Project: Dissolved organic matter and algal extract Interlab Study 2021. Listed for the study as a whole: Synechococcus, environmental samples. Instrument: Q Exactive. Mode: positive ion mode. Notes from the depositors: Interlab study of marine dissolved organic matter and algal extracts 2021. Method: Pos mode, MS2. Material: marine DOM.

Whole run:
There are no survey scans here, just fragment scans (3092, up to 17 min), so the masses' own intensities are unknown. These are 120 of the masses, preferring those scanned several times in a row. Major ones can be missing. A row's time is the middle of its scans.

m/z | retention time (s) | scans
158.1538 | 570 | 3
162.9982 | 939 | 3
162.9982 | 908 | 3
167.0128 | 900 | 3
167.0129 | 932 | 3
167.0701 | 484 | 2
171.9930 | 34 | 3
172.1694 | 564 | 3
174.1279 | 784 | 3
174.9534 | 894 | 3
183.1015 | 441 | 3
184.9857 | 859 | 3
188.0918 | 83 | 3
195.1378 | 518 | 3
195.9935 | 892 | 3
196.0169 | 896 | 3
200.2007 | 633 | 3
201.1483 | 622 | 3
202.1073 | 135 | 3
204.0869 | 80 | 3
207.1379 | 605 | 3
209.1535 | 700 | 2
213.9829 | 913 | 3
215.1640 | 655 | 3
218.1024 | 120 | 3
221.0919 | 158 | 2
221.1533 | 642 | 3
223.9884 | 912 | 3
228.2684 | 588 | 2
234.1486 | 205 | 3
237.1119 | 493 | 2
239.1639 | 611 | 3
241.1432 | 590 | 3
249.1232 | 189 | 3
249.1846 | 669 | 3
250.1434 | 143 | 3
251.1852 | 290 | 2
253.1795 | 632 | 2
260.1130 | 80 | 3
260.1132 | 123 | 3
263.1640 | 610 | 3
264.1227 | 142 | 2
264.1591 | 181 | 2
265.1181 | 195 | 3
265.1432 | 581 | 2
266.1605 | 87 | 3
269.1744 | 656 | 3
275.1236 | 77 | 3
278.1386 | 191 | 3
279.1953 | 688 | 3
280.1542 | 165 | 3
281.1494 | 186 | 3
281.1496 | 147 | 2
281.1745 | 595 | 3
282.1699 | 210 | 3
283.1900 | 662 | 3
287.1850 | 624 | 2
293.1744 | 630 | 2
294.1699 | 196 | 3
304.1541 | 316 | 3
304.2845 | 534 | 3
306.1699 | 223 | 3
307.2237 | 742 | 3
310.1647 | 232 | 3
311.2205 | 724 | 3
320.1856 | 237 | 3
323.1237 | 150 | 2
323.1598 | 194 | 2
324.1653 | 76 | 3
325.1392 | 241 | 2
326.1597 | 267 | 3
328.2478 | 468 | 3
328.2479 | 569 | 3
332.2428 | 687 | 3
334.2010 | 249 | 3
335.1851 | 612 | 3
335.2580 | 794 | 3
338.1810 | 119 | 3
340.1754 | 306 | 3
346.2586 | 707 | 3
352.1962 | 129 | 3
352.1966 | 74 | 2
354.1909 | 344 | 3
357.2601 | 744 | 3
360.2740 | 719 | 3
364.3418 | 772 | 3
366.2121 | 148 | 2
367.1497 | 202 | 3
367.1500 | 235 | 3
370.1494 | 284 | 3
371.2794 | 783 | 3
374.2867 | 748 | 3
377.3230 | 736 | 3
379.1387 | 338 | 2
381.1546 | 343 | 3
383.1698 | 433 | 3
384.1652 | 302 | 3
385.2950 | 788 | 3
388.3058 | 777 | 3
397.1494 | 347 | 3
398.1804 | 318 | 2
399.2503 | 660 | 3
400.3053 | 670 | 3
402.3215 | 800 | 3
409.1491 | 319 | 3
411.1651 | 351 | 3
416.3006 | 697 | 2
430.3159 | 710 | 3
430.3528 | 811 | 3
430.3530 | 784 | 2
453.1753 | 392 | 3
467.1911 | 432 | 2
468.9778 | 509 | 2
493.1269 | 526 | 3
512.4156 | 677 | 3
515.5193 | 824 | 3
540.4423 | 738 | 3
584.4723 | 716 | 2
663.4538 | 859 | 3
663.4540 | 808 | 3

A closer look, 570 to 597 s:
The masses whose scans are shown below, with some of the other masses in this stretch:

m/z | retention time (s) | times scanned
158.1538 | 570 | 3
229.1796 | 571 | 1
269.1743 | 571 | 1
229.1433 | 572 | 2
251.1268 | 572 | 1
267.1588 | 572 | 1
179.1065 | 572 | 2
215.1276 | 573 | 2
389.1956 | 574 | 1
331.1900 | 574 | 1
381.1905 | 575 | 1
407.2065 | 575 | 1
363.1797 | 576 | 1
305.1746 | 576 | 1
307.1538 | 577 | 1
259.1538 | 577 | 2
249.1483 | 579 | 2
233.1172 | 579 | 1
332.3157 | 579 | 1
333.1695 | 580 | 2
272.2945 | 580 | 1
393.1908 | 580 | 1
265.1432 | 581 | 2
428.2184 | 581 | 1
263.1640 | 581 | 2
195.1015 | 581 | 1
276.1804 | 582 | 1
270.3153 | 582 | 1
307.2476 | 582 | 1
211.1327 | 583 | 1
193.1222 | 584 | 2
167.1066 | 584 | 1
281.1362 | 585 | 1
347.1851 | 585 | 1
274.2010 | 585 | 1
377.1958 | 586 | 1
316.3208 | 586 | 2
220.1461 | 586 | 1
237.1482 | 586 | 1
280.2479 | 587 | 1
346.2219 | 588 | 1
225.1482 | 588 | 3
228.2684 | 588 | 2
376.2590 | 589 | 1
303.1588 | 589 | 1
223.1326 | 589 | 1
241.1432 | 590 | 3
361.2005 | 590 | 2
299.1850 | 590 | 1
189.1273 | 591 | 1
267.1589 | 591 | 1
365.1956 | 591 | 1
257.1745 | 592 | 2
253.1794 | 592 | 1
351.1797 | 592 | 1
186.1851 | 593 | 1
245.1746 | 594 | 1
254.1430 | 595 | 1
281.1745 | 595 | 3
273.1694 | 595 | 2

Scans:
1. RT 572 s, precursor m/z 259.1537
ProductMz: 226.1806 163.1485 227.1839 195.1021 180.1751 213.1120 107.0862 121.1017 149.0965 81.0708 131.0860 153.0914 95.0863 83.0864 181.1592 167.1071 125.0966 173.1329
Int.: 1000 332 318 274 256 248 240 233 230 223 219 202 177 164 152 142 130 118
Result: Ion formula probably C13H23O5+. Confidence 0.52.
Assigned peaks:
81.0708: C6H9+
83.0864: C6H11+
95.0863: C7H11+
107.0862: C8H11+
125.0966: C8H13O+
131.0860: C10H11+
149.0965: C10H13O+
153.0914: C9H13O2+
163.1485: C12H19+ (CH4O5 lost)
167.1071: C10H15O2+ (C3H8O3 lost)
181.1592: C12H21O+ (CH2O4 lost)
195.1021: C11H15O3+

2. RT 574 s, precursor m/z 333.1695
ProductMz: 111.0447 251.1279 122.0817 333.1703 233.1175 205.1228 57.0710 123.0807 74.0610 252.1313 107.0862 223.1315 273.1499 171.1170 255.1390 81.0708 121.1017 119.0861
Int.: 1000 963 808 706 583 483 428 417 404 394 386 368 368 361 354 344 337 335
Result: Ion formula C19H25O5+; adduct and structure open. Confidence 1.00.
Assigned peaks:
57.0710: C4H9+
81.0708: C6H9+
107.0862: C8H11+
111.0447: C6H7O2+
119.0861: C9H11+
171.1170: C13H15+
205.1228: C13H17O2+
233.1175: C14H17O3+
255.1390: C17H19O2+ (C2H6O3 lost)
273.1499: C17H21O3+ (C2H4O2 lost)
333.1703: C19H25O5+ (precursor)

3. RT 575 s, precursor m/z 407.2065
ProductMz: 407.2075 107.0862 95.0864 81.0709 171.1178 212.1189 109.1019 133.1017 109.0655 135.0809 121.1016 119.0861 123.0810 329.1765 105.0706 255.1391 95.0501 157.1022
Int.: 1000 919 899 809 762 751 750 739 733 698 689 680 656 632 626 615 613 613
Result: Likely formula C22H30O7 ([M+H]+, ion C22H31O7+). Confidence 0.90.
Assigned peaks:
81.0709: C6H9+
95.0501: C6H7O+
95.0864: C7H11+
105.0706: C8H9+
107.0862: C8H11+
109.0655: C7H9O+
109.1019: C8H13+
119.0861: C9H11+
157.1022: C12H13+
171.1178: C13H15+
255.1391: C17H19O2+
329.1765: C20H25O4+ (C2H6O3 lost)
407.2075: C22H31O7+ (precursor)

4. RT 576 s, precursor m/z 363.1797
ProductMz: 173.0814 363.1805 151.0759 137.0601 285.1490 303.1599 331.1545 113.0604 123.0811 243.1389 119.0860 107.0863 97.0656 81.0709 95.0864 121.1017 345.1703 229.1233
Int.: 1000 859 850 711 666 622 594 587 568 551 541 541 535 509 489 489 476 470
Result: Ion formula C20H27O6+; adduct and structure open. Confidence 1.00.
Assigned peaks:
81.0709: C6H9+
95.0864: C7H11+
97.0656: C6H9O+
107.0863: C8H11+
113.0604: C6H9O2+
119.0860: C9H11+
137.0601: C8H9O2+
151.0759: C9H11O2+
173.0814: C8H13O4+
229.1233: C15H17O2+
243.1389: C16H19O2+
285.1490: C18H21O3+ (C2H6O3 lost)
303.1599: C18H23O4+ (C2H4O2 lost)
331.1545: C19H23O5+ (CH4O lost)
345.1703: C20H25O5+ (H2O lost)
363.1805: C20H27O6+ (precursor)

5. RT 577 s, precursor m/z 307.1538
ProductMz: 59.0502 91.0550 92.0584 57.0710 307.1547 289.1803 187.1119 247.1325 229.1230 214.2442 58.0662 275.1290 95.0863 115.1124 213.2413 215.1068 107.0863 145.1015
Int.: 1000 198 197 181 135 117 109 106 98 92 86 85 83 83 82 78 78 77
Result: Ion formula C17H23O5+; adduct and structure open. Confidence 1.00.
Assigned peaks:
57.0710: C4H9+
59.0502: C3H7O+
91.0550: C7H7+
95.0863: C7H11+
107.0863: C8H11+
115.1124: C7H15O+
187.1119: C13H15O+
215.1068: C14H15O2+ (C3H8O3 lost)
229.1230: C15H17O2+ (C2H6O3 lost)
275.1290: C16H19O4+ (CH4O lost)
307.1547: C17H23O5+ (precursor)

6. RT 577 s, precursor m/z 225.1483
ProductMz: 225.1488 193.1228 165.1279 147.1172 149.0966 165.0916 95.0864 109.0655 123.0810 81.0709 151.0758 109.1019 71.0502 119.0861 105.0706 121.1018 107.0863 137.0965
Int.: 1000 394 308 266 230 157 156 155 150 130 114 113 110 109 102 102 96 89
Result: Ion formula C13H21O3+; adduct and structure open. Confidence 1.00.
Assigned peaks:
71.0502: C4H7O+
81.0709: C6H9+
95.0864: C7H11+
105.0706: C8H9+
107.0863: C8H11+
109.0655: C7H9O+
109.1019: C8H13+
119.0861: C9H11+
137.0965: C9H13O+ (C4H8O2 lost)
147.1172: C11H15+ (C2H6O3 lost)
149.0966: C10H13O+ (C3H8O2 lost)
151.0758: C9H11O2+ (C4H10O lost)
165.0916: C10H13O2+ (C3H8O lost)
165.1279: C11H17O+ (C2H4O2 lost)
193.1228: C12H17O2+ (CH4O lost)
225.1488: C13H21O3+ (precursor)

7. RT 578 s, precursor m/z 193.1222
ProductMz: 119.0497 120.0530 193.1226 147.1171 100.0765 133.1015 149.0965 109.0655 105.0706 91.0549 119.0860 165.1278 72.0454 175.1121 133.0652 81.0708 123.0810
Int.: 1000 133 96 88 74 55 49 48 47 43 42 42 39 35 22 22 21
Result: Ion formula C12H17O2+; adduct and structure open. Confidence 1.00.
Assigned peaks:
91.0549: C7H7+
105.0706: C8H9+ (C4H8O2 lost)
109.0655: C7H9O+ (C5H8O lost)
119.0497: C8H7O+ (C4H10O lost)
119.0860: C9H11+ (C3H6O2 lost)
147.1171: C11H15+ (CH2O2 lost)
149.0965: C10H13O+ (C2H4O lost)
165.1278: C11H17O+ (CO lost)
193.1226: C12H17O2+ (precursor)

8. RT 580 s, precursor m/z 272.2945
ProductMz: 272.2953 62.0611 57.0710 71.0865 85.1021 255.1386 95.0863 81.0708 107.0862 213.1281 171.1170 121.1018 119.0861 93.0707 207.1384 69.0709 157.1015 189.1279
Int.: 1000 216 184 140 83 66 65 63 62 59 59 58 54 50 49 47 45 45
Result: Ion formula probably C17H38NO+.

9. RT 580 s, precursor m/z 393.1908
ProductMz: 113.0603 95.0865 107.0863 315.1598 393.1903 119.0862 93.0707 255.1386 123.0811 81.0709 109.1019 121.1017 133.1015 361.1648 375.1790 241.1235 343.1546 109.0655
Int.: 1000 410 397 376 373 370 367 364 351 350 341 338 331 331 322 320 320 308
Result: Ion formula C21H29O7+; adduct and structure open. Confidence 0.98.
Assigned peaks:
81.0709: C6H9+
93.0707: C7H9+
95.0865: C7H11+
107.0863: C8H11+
109.0655: C7H9O+
109.1019: C8H13+
113.0603: C6H9O2+
119.0862: C9H11+
241.1235: C16H17O2+
255.1386: C17H19O2+
315.1598: C19H23O4+ (C2H6O3 lost)
343.1546: C20H23O5+
361.1648: C20H25O6+ (CH4O lost)
393.1903: C21H29O7+ (precursor)

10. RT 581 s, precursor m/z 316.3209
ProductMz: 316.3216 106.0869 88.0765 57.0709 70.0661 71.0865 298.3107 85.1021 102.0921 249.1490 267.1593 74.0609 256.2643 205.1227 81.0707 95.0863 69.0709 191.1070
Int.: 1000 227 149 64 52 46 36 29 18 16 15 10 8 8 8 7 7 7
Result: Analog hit: Lauryldiethanolamine | CCCCCCCCCCCCN(CCO)CCO | [M+H]+ | delta +42.0470 | +C3H6. Ion C19H42NO2+, neutral C19H41NO2. The link is tentative.
Assigned peaks:
57.0709: C4H9+
69.0709: C5H9+
70.0661: C4H8N+
71.0865: C5H11+
74.0609: C3H8NO+
85.1021: C6H13+
88.0765: C4H10NO+
102.0921: C5H12NO+
106.0869: C4H12NO2+
256.2643: C16H34NO+ (C3H8O lost)
298.3107: C19H40NO+ (H2O lost)
316.3216: C19H42NO2+ (precursor)

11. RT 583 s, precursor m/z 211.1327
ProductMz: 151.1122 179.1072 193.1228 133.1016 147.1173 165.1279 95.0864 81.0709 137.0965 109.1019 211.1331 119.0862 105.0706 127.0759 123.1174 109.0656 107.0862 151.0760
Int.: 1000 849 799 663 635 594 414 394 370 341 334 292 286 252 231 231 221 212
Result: Ion formula C12H19O3+; adduct and structure open. Confidence 1.00.
Assigned peaks:
81.0709: C6H9+
95.0864: C7H11+
105.0706: C8H9+
107.0862: C8H11+
109.0656: C7H9O+
109.1019: C8H13+
119.0862: C9H11+ (C3H8O3 lost)
123.1174: C9H15+ (C3H4O3 lost)
127.0759: C7H11O2+ (C5H8O lost)
137.0965: C9H13O+ (C3H6O2 lost)
147.1173: C11H15+ (CH2O2 + H2O lost)
151.0760: C9H11O2+ (C3H8O lost)
151.1122: C10H15O+ (C2H4O2 lost)
165.1279: C11H17O+ (CH2O2 lost)
179.1072: C11H15O2+ (CH4O lost)
193.1228: C12H17O2+ (H2O lost)
211.1331: C12H19O3+ (precursor)

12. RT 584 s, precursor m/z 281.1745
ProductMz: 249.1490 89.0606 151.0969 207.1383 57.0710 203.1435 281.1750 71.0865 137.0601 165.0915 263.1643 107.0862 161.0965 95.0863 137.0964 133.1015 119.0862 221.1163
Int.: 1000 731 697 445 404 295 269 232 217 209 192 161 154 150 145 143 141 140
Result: Likely formula C16H24O4 ([M+H]+, ion C16H25O4+). Confidence 0.95.
Assigned peaks:
57.0710: C4H9+
71.0865: C5H11+
95.0863: C7H11+
107.0862: C8H11+
119.0862: C9H11+
137.0601: C8H9O2+
137.0964: C9H13O+
151.0969: C6H15O4+
161.0965: C11H13O+
165.0915: C10H13O2+
203.1435: C14H19O+ (C2H6O3 lost)
207.1383: C13H19O2+ (C3H6O2 lost)
249.1490: C15H21O3+ (CH4O lost)
263.1643: C16H23O3+ (H2O lost)
281.1750: C16H25O4+ (precursor)

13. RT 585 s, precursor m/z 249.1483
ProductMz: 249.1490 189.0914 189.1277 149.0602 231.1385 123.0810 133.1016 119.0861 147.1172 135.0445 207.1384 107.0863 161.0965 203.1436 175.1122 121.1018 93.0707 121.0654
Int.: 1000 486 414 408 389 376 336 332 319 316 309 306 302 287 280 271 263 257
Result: Ion formula C15H21O3+; adduct and structure open. Confidence 1.00.
Assigned peaks:
93.0707: C7H9+
107.0863: C8H11+
119.0861: C9H11+
121.0654: C8H9O+
135.0445: C8H7O2+
147.1172: C11H15+
149.0602: C9H9O2+
161.0965: C11H13O+ (C4H8O2 lost)
175.1122: C12H15O+ (C3H6O2 lost)
189.0914: C12H13O2+ (C3H8O lost)
189.1277: C13H17O+ (C2H4O2 lost)
203.1436: C14H19O+ (CH2O2 lost)
207.1384: C13H19O2+ (C2H2O lost)
231.1385: C15H19O2+ (H2O lost)
249.1490: C15H21O3+ (precursor)

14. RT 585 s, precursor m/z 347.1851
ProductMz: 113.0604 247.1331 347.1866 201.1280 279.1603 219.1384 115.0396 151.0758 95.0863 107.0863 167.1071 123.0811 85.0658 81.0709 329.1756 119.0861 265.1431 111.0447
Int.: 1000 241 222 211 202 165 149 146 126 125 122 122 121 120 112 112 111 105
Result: Ion formula C20H27O5+; adduct and structure open. Confidence 1.00.
Assigned peaks:
81.0709: C6H9+
85.0658: C5H9O+
95.0863: C7H11+
107.0863: C8H11+
111.0447: C6H7O2+
113.0604: C6H9O2+
115.0396: C5H7O3+
119.0861: C9H11+
151.0758: C9H11O2+
167.1071: C10H15O2+
201.1280: C14H17O+
219.1384: C14H19O2+
247.1331: C15H19O3+
279.1603: C16H23O4+ (C4H4O lost)
329.1756: C20H25O4+ (H2O lost)
347.1866: C20H27O5+ (precursor)

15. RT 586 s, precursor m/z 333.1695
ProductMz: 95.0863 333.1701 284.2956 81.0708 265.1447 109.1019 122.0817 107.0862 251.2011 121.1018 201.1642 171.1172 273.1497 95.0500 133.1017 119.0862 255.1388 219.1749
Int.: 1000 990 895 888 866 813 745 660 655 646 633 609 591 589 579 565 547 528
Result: Likely formula C19H24O5 ([M+H]+, ion C19H25O5+). Confidence 0.93.
Assigned peaks:
81.0708: C6H9+
95.0500: C6H7O+
95.0863: C7H11+
107.0862: C8H11+
109.1019: C8H13+
119.0862: C9H11+
171.1172: C13H15+
201.1642: C15H21+
219.1749: C15H23O+
255.1388: C17H19O2+ (C2H6O3 lost)
265.1447: C15H21O4+ (C4H4O lost)
273.1497: C17H21O3+ (C2H4O2 lost)
333.1701: C19H25O5+ (precursor)

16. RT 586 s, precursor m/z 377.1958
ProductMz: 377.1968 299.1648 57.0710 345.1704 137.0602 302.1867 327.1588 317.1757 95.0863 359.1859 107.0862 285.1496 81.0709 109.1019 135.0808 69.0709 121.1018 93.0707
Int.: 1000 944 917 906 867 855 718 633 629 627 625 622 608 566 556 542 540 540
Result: Likely formula C21H28O6 ([M+H]+, ion C21H29O6+). Confidence 0.91.
Assigned peaks:
57.0710: C4H9+
69.0709: C5H9+
81.0709: C6H9+
93.0707: C7H9+
95.0863: C7H11+
107.0862: C8H11+
109.1019: C8H13+
137.0602: C8H9O2+
285.1496: C18H21O3+ (C3H8O3 lost)
299.1648: C19H23O3+ (C2H6O3 lost)
317.1757: C19H25O4+ (C2H4O2 lost)
345.1704: C20H25O5+ (CH4O lost)
359.1859: C21H27O5+ (H2O lost)
377.1968: C21H29O6+ (precursor)

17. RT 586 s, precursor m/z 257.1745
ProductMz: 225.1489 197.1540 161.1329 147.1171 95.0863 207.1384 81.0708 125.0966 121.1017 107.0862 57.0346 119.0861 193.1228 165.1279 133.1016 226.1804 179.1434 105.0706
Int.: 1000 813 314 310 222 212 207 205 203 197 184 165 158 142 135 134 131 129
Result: Likely formula C14H24O4 ([M+H]+, ion C14H25O4+). Confidence 0.91.
Assigned peaks:
57.0346: C3H5O+
81.0708: C6H9+
95.0863: C7H11+
105.0706: C8H9+
107.0862: C8H11+
119.0861: C9H11+
125.0966: C8H13O+
147.1171: C11H15+
161.1329: C12H17+
165.1279: C11H17O+ (C3H8O3 lost)
179.1434: C12H19O+ (C2H6O3 lost)
193.1228: C12H17O2+
197.1540: C12H21O2+ (C2H4O2 lost)
207.1384: C13H19O2+
225.1489: C13H21O3+ (CH4O lost)

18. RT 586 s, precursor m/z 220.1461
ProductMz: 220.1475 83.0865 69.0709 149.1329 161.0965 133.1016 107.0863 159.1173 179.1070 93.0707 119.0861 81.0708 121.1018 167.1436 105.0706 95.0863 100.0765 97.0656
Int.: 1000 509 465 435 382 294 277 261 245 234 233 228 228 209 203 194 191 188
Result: Small ions: 159.1173 C12H15+, 149.1329 C11H17+, 119.0861 C9H11+, 107.0863 C8H11+, 105.0706 C8H9+, 100.0765 C5H10NO+, 97.0656 C6H9O+, 95.0863 C7H11+, 93.0707 C7H9+, 83.0865 C6H11+, 81.0708 C6H9+.

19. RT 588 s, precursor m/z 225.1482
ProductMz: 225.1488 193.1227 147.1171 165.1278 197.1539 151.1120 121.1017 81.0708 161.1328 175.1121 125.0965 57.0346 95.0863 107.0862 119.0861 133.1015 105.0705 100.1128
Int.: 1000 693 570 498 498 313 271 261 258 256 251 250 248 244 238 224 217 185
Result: Ion formula C13H21O3+; adduct and structure open. Confidence 1.00.
Ranked candidates for C13H20O3 [M+H]+:
Methyl jasmonate, CCC=CCC1C(=O)CCC1CC(=O)OC, p=0.19
other, p=0.81
Assigned peaks:
57.0346: C3H5O+
81.0708: C6H9+
95.0863: C7H11+
105.0705: C8H9+
107.0862: C8H11+
119.0861: C9H11+
125.0965: C8H13O+
147.1171: C11H15+ (C2H6O3 lost)
151.1120: C10H15O+ (C3H6O2 lost)
161.1328: C12H17+ (CH2O2 + H2O lost)
165.1278: C11H17O+ (C2H4O2 lost)
175.1121: C12H15O+
193.1227: C12H17O2+ (CH4O lost)
197.1539: C12H21O2+ (CO lost)
225.1488: C13H21O3+ (precursor)

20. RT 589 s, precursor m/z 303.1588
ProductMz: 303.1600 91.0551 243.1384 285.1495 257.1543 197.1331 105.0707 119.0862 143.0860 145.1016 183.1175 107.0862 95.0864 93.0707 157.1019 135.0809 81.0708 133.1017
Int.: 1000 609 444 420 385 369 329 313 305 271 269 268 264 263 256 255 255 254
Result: Ion formula C18H23O4+; adduct and structure open. Confidence 1.00.
Assigned peaks:
81.0708: C6H9+
91.0551: C7H7+
93.0707: C7H9+
95.0864: C7H11+
105.0707: C8H9+
107.0862: C8H11+
119.0862: C9H11+
143.0860: C11H11+
157.1019: C12H13+
183.1175: C14H15+
197.1331: C15H17+
243.1384: C16H19O2+ (C2H4O2 lost)
257.1543: C17H21O2+ (CH2O2 lost)
285.1495: C18H21O3+ (H2O lost)
303.1600: C18H23O4+ (precursor)

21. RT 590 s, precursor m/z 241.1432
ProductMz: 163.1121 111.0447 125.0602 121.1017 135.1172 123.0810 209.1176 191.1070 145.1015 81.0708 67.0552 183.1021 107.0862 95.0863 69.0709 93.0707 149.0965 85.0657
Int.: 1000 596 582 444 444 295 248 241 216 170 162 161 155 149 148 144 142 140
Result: Ion formula C13H21O4+; adduct and structure open. Confidence 0.99.
Assigned peaks:
67.0552: C5H7+
69.0709: C5H9+
81.0708: C6H9+
85.0657: C5H9O+
93.0707: C7H9+
95.0863: C7H11+
107.0862: C8H11+
111.0447: C6H7O2+
125.0602: C7H9O2+
135.1172: C10H15+
149.0965: C10H13O+ (C3H8O3 lost)
163.1121: C11H15O+ (C2H6O3 lost)
183.1021: C10H15O3+ (C3H6O lost)
191.1070: C12H15O2+
209.1176: C12H17O3+ (CH4O lost)

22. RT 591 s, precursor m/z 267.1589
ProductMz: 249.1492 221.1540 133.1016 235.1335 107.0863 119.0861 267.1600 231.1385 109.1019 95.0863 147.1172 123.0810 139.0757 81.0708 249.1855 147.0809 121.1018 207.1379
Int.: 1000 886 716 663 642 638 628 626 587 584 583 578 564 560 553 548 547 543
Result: Ion formula C15H23O4+; adduct and structure open. Confidence 1.00.
Assigned peaks:
81.0708: C6H9+
95.0863: C7H11+
107.0863: C8H11+
109.1019: C8H13+
119.0861: C9H11+
139.0757: C8H11O2+
147.0809: C10H11O+
147.1172: C11H15+
221.1540: C14H21O2+ (CH2O2 lost)
231.1385: C15H19O2+ (2 H2O lost)
235.1335: C14H19O3+ (CH4O lost)
249.1492: C15H21O3+ (H2O lost)
267.1600: C15H23O4+ (precursor)

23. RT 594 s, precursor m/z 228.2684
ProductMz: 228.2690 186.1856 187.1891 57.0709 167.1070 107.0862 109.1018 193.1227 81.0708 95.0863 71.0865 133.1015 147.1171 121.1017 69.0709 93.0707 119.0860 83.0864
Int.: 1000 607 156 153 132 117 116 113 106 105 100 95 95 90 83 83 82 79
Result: Ion formula probably C15H34N+.

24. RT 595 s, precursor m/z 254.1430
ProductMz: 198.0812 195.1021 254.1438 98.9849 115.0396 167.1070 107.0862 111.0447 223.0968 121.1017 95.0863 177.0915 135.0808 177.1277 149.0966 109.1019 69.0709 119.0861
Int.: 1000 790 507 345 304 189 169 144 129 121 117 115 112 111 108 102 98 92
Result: Ion formula probably C11H20N5S+. A better scan would help confirm this. Much of the strong signal is not assigned to this ion.

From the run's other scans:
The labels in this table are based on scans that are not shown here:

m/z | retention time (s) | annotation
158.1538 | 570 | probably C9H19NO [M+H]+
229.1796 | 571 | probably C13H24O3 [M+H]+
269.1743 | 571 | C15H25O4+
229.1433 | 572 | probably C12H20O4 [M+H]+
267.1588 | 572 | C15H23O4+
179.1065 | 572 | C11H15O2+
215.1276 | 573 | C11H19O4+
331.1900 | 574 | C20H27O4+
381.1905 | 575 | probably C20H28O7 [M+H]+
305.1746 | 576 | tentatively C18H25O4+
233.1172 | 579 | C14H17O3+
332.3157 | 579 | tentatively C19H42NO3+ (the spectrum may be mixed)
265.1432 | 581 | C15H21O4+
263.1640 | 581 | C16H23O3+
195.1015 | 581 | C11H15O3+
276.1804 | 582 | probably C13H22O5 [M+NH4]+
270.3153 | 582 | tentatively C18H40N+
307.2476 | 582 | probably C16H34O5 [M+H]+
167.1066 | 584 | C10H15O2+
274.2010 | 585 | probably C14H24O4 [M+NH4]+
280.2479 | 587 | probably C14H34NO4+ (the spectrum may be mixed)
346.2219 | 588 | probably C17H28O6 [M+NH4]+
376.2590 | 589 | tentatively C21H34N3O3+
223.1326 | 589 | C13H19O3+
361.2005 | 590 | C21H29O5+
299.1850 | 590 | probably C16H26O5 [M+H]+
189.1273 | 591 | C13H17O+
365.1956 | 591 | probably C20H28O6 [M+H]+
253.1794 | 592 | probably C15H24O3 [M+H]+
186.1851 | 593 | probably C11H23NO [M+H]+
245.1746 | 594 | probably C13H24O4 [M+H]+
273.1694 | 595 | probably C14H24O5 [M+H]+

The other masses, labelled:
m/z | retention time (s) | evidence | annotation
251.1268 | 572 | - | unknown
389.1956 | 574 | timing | probably [M+H-H2O]+ of the molecule that gives 407.2065 (C22H30O7)
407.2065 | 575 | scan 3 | probably C22H30O7 [M+H]+
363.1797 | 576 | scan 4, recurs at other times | C20H27O6+ (perhaps background, or a peak's tail)
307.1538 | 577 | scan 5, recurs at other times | C17H23O5+ (perhaps background, or a peak's tail)
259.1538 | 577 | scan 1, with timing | probably [M+H]+ of the molecule that gives 276.1804 (C13H22O5)
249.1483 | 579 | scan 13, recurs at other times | C15H21O3+ (perhaps background, or a peak's tail)
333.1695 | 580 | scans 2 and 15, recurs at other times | probably C19H24O5 [M+H]+ (perhaps background, or a peak's tail)
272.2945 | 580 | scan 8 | tentatively C17H38NO+
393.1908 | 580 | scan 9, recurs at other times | C21H29O7+ (perhaps background, or a peak's tail)
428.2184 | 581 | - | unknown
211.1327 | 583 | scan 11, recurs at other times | C12H19O3+ (perhaps background, or a peak's tail)
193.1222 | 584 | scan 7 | C12H17O2+
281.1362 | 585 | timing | probably [M+Na]+ of the molecule that gives 276.1804 (C13H22O5)
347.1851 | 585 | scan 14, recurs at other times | C20H27O5+ (perhaps background, or a peak's tail)
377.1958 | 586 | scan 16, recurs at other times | probably C21H28O6 [M+H]+ (perhaps background, or a peak's tail)
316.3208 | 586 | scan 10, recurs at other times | probably C19H41NO2 [M+H]+ (perhaps background, or a peak's tail)
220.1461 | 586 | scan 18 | unknown
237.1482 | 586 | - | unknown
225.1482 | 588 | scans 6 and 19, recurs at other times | C13H21O3+ (perhaps background, or a peak's tail)
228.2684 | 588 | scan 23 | tentatively C15H34N+
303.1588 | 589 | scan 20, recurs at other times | C18H23O4+ (perhaps background, or a peak's tail)
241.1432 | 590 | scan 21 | C13H21O4+
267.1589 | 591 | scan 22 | C15H23O4+
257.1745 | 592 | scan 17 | probably C14H24O4 [M+H]+
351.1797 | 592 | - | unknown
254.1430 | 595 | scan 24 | tentatively C11H20N5S+ (the spectrum may be mixed)
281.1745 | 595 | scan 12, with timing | probably [M+H-H2O]+ of the molecule that gives 299.1850 (C16H26O5)

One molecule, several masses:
- At 575 s, 2 masses probably come from one molecule, C22H30O7: 407.2065 [M+H]+ and 389.1956 [M+H-H2O]+.
- At 582 s, 3 masses probably come from one molecule, C13H22O5: 276.1804 [M+NH4]+, 259.1538 [M+H]+ and 281.1362 [M+Na]+.
- At 590 s, 2 masses probably come from one molecule, C16H26O5: 299.1850 [M+H]+ and 281.1745 [M+H-H2O]+.